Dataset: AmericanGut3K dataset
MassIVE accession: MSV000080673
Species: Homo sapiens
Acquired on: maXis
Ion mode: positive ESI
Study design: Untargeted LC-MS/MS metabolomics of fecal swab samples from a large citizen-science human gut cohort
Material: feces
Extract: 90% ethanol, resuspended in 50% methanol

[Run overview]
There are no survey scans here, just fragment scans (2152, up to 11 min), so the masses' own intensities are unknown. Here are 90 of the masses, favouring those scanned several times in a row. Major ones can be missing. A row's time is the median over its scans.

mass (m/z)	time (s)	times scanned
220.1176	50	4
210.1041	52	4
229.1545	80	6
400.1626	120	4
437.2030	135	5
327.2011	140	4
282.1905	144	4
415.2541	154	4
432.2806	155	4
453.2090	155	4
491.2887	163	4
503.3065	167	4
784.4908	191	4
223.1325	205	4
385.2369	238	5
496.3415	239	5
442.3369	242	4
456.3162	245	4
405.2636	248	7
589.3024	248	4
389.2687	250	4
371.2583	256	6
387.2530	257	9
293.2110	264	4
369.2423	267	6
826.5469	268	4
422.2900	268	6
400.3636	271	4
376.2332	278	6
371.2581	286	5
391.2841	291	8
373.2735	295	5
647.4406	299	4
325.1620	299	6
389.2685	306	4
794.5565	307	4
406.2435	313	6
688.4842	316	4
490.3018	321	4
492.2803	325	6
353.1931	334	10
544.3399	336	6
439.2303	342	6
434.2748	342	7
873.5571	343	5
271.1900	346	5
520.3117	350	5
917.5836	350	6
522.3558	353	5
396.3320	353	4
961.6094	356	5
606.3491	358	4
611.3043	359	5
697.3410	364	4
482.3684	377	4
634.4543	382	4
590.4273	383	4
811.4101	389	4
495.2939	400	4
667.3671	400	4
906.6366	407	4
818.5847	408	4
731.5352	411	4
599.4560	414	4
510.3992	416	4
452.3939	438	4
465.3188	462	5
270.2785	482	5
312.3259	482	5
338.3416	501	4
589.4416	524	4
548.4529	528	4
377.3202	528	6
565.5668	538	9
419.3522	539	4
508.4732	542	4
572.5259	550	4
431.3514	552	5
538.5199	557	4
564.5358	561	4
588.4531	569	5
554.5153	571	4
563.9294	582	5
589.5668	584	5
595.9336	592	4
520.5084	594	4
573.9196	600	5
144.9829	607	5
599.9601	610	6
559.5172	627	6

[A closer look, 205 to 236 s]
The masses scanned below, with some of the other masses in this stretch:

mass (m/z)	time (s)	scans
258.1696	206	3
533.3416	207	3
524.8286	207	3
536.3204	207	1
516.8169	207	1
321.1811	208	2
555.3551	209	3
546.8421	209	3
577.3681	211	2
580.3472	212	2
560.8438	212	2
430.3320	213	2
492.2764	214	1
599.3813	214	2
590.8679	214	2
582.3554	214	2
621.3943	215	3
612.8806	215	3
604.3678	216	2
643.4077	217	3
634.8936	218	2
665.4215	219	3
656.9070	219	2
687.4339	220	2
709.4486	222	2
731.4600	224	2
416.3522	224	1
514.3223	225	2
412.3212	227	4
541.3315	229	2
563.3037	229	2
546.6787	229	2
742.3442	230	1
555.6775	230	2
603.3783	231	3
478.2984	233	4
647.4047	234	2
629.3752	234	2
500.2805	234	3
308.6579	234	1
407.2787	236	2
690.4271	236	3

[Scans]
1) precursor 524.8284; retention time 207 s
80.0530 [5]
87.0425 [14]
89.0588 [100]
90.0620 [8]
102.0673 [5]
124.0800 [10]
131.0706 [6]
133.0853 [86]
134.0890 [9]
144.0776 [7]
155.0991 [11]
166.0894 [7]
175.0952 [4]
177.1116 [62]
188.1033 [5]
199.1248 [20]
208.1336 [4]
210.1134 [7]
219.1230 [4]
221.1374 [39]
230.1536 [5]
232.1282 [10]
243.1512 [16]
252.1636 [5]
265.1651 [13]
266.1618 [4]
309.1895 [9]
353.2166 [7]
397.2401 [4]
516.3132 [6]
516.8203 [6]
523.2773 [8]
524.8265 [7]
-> Fragments with one fitting formula: 131.0706 C6H11O3+, 89.0588 C4H9O2+. Possible markers: 89.0588 (polyethylene glycol unit). Formula: undetermined. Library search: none.

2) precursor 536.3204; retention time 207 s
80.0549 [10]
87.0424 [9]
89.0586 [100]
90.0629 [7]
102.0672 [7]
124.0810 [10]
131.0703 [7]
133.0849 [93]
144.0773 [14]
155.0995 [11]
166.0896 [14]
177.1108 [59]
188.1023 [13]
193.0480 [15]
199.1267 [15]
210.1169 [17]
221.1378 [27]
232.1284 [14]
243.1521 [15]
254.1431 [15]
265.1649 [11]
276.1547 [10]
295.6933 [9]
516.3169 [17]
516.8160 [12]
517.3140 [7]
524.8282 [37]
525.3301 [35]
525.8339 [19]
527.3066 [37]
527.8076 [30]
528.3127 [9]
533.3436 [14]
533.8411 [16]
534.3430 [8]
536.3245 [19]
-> Fragments with one fitting formula: 131.0703 C6H11O3+, 89.0586 C4H9O2+. Possible markers: 89.0586 (polyethylene glycol unit). Formula: undetermined. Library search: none.

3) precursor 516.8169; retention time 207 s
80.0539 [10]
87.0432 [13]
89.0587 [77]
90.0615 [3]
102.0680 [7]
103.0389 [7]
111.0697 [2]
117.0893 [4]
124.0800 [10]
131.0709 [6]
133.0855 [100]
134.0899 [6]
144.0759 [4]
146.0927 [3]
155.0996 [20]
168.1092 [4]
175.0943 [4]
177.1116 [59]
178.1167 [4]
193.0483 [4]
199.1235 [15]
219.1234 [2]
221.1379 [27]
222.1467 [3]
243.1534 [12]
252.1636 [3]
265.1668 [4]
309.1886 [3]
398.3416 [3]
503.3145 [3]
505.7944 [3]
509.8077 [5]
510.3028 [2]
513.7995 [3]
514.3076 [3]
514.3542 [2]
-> Fragments with one fitting formula: 131.0709 C6H11O3+, 103.0389 C4H7O3+, 89.0587 C4H9O2+, 87.0432 C4H7O2+. Possible markers: 89.0587 (polyethylene glycol unit). Formula: undetermined. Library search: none.

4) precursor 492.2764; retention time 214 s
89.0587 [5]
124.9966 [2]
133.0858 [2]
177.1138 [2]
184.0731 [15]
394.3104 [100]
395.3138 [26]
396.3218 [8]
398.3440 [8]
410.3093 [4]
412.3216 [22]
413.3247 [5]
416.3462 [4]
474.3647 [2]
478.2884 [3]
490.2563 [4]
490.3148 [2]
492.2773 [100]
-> Best ion formula, uncertain: C27H42NO5S+. Estimated probability 0.77.
Assigned peaks: 394.3104 = C27H40NO+ (loss of H2O4S) | 412.3216 = C27H42NO2+ (loss of SO3) | 492.2773 = precursor

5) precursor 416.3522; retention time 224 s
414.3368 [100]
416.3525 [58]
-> The ion is C27H46NO2+.

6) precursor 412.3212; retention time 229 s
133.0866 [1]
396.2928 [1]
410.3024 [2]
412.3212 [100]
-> The ion is C27H42NO2+. A better scan would help confirm this.

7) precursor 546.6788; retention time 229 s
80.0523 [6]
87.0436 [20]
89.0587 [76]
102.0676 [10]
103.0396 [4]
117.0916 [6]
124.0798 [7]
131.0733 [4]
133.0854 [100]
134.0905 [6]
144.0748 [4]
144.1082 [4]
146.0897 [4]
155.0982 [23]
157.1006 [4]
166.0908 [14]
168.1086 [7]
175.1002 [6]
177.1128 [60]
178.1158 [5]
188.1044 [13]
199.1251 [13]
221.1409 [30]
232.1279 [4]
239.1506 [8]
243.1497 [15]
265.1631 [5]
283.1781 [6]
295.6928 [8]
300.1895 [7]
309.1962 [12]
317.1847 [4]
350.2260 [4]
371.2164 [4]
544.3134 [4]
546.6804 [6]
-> Fragments with one fitting formula: 117.0916 C6H13O2+, 89.0587 C4H9O2+, 87.0436 C4H7O2+. Possible markers: 89.0587 (polyethylene glycol unit). Formula: undetermined. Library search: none.

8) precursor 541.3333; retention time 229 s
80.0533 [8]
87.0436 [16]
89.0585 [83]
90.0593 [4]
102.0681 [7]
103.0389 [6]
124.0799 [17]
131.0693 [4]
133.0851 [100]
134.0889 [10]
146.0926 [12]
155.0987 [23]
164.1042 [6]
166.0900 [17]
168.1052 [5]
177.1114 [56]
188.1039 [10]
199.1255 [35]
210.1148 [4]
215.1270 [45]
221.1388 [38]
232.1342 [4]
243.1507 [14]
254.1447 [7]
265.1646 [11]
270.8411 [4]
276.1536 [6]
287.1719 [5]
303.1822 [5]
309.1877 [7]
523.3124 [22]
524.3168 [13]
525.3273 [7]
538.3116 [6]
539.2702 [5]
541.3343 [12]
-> Fragments with one fitting formula: 103.0389 C4H7O3+, 89.0585 C4H9O2+, 87.0436 C4H7O2+. Possible markers: 89.0585 (polyethylene glycol unit). Formula: undetermined. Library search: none.

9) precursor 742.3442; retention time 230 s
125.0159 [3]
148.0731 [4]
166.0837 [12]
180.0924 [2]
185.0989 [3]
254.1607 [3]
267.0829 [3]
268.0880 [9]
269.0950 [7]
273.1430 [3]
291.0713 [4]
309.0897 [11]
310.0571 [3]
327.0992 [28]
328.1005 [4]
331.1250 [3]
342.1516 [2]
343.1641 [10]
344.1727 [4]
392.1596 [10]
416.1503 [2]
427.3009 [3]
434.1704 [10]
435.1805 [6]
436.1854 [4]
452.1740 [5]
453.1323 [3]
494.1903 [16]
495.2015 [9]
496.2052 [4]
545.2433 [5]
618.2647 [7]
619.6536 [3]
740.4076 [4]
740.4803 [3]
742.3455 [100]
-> Tentative formulas, best first: C39H52NO13+ 0.13. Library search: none.

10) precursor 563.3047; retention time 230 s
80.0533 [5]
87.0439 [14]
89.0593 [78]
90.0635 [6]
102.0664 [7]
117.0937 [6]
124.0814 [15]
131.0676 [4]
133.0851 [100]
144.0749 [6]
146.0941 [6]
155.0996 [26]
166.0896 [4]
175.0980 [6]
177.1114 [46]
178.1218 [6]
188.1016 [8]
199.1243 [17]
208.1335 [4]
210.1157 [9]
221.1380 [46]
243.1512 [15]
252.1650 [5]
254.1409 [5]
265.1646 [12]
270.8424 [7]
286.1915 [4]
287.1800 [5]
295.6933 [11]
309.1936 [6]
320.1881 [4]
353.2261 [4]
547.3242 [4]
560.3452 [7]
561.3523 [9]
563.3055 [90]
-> Best ion formula, uncertain: C27H47O12+. A better scan would help confirm this. Estimated probability 0.79.
Assigned peaks: 87.0439 = C4H7O2+ | 89.0593 = C4H9O2+ | 133.0851 = C6H13O3+ | 221.1380 = C10H21O5+ | 265.1646 = C12H25O6+ | 287.1800 = C22H23+ | 563.3055 = precursor

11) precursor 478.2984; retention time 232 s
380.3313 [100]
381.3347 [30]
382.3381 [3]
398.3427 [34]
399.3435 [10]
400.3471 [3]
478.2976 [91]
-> Best ion formula, uncertain: C27H44NO4S+. Estimated probability 0.63.
Assigned peaks: 380.3313 = C27H42N+ (loss of H2O4S) | 398.3427 = C27H44NO+ (loss of SO3) | 478.2976 = precursor

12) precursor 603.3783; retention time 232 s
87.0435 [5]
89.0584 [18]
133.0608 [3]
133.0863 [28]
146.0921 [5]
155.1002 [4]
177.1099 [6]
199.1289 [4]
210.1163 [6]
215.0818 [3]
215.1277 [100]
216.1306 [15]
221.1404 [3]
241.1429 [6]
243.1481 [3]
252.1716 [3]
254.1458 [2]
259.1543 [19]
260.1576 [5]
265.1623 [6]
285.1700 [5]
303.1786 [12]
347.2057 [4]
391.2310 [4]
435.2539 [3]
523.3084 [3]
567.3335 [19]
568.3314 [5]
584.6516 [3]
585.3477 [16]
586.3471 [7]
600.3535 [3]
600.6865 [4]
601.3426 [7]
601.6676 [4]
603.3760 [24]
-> Fragments with one fitting formula: 133.0863 C6H13O3+, 87.0435 C4H7O2+. Possible markers: 133.0863 (polyethylene glycol unit). Formula: undetermined. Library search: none.

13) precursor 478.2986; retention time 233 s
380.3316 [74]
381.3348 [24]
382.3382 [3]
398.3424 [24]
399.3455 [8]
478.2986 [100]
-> Best ion formula, uncertain: C27H44NO4S+. Estimated probability 0.63. Class: Steroids and steroid derivatives.
Assigned peaks: 380.3316 = C27H42N+ (loss of H2O4S) | 398.3424 = C27H44NO+ (loss of SO3) | 478.2986 = precursor

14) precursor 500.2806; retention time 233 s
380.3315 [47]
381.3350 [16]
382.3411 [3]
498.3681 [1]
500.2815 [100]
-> Best ion formula, uncertain: C27H43NNaO4S+.

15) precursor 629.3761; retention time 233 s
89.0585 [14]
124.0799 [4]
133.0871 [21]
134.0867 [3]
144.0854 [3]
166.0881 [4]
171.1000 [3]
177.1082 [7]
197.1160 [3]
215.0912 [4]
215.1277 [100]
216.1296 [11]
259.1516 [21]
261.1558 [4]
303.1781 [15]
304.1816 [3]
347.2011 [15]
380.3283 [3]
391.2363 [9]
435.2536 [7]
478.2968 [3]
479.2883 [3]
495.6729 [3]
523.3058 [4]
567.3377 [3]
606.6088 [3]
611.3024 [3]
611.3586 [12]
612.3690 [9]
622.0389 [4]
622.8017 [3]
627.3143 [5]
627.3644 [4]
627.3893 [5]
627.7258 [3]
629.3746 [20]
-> Ion C29H57O14+, likely [M+H]+ of C29H56O14; structure open. A better scan would help confirm this. Estimated probability 0.73.
Ranked candidates for C29H56O14 [M+H]+: 0.27 C#CCOCCOCCOCCOCCOCCOCCOCCOCCOCCOCCOCCOCCOCCO | 0.73 not listed
Assigned peaks: 89.0585 = C4H9O2+ | 215.1277 = C11H19O4+ | 303.1781 = C15H27O6+ | 611.3586 = C29H55O13+ (loss of H2O) | 629.3746 = precursor

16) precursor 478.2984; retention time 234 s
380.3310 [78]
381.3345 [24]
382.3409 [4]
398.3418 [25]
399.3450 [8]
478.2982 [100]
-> Best ion formula, uncertain: C27H44NO4S+. Estimated probability 0.63.
Assigned peaks: 380.3310 = C27H42N+ (loss of H2O4S) | 398.3418 = C27H44NO+ (loss of SO3) | 478.2982 = precursor

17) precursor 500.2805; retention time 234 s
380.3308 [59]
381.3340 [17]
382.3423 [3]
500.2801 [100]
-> Best ion formula, uncertain: C27H43NNaO4S+.

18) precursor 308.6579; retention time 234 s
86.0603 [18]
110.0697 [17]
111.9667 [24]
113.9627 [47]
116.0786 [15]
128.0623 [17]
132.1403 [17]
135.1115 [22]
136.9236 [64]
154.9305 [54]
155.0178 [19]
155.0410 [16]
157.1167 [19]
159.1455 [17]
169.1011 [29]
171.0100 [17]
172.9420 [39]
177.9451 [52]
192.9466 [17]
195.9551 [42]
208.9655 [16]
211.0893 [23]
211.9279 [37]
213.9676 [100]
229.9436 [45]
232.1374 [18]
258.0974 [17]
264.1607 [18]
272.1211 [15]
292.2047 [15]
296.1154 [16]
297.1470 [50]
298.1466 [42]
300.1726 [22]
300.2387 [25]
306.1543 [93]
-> Fragments with one fitting formula: 86.0603 C4H8NO+. Formula: undetermined. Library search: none.

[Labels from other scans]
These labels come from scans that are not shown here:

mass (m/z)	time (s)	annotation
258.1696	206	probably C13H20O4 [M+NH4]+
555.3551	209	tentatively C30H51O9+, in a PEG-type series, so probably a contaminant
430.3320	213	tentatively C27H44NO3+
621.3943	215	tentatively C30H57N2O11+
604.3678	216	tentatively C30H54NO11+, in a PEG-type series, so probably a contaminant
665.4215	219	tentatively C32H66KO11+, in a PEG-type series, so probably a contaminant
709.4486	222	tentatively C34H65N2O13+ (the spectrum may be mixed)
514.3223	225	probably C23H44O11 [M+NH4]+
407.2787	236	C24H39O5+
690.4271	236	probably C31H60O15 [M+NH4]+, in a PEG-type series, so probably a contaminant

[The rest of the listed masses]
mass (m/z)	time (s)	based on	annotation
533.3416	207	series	likely a PEG-type polymer or detergent, one of a series with steps of C2H4O
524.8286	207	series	likely a PEG-type polymer or detergent, one of a series with steps of C2H4O
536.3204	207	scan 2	no label
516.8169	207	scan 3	no label
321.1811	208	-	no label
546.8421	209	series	likely a PEG-type polymer or detergent, one of a series with steps of C2H4O
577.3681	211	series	likely a PEG-type polymer or detergent, one of a series with steps of C2H4O
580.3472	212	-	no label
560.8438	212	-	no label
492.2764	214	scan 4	tentatively C27H42NO5S+
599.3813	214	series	likely a PEG-type polymer or detergent, one of a series with steps of C2H4O
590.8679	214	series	likely a PEG-type polymer or detergent, one of a series with steps of C2H4O
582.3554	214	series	likely a PEG-type polymer or detergent, one of a series with steps of C2H4O
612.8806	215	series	likely a PEG-type polymer or detergent, one of a series with steps of C2H4O
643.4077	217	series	likely a PEG-type polymer or detergent, one of a series with steps of C2H4O
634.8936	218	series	likely a PEG-type polymer or detergent, one of a series with steps of C2H4O
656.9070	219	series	likely a PEG-type polymer or detergent, one of a series with steps of C2H4O
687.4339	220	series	likely a PEG-type polymer or detergent, one of a series with steps of C2H4O
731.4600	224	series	likely a PEG-type polymer or detergent, one of a series with steps of C2H4O
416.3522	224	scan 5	probably C27H46NO2+
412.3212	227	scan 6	probably C27H42NO2+
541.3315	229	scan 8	no label
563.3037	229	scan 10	tentatively C27H47O12+
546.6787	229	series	likely a PEG-type polymer or detergent, one of a series with steps of C2H4O
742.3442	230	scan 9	no label
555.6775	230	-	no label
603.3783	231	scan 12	no label
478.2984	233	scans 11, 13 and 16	tentatively C27H44NO4S+
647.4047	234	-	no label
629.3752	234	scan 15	probably C29H56O14 [M+H]+
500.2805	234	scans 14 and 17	tentatively C27H43NNaO4S+
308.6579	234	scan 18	no label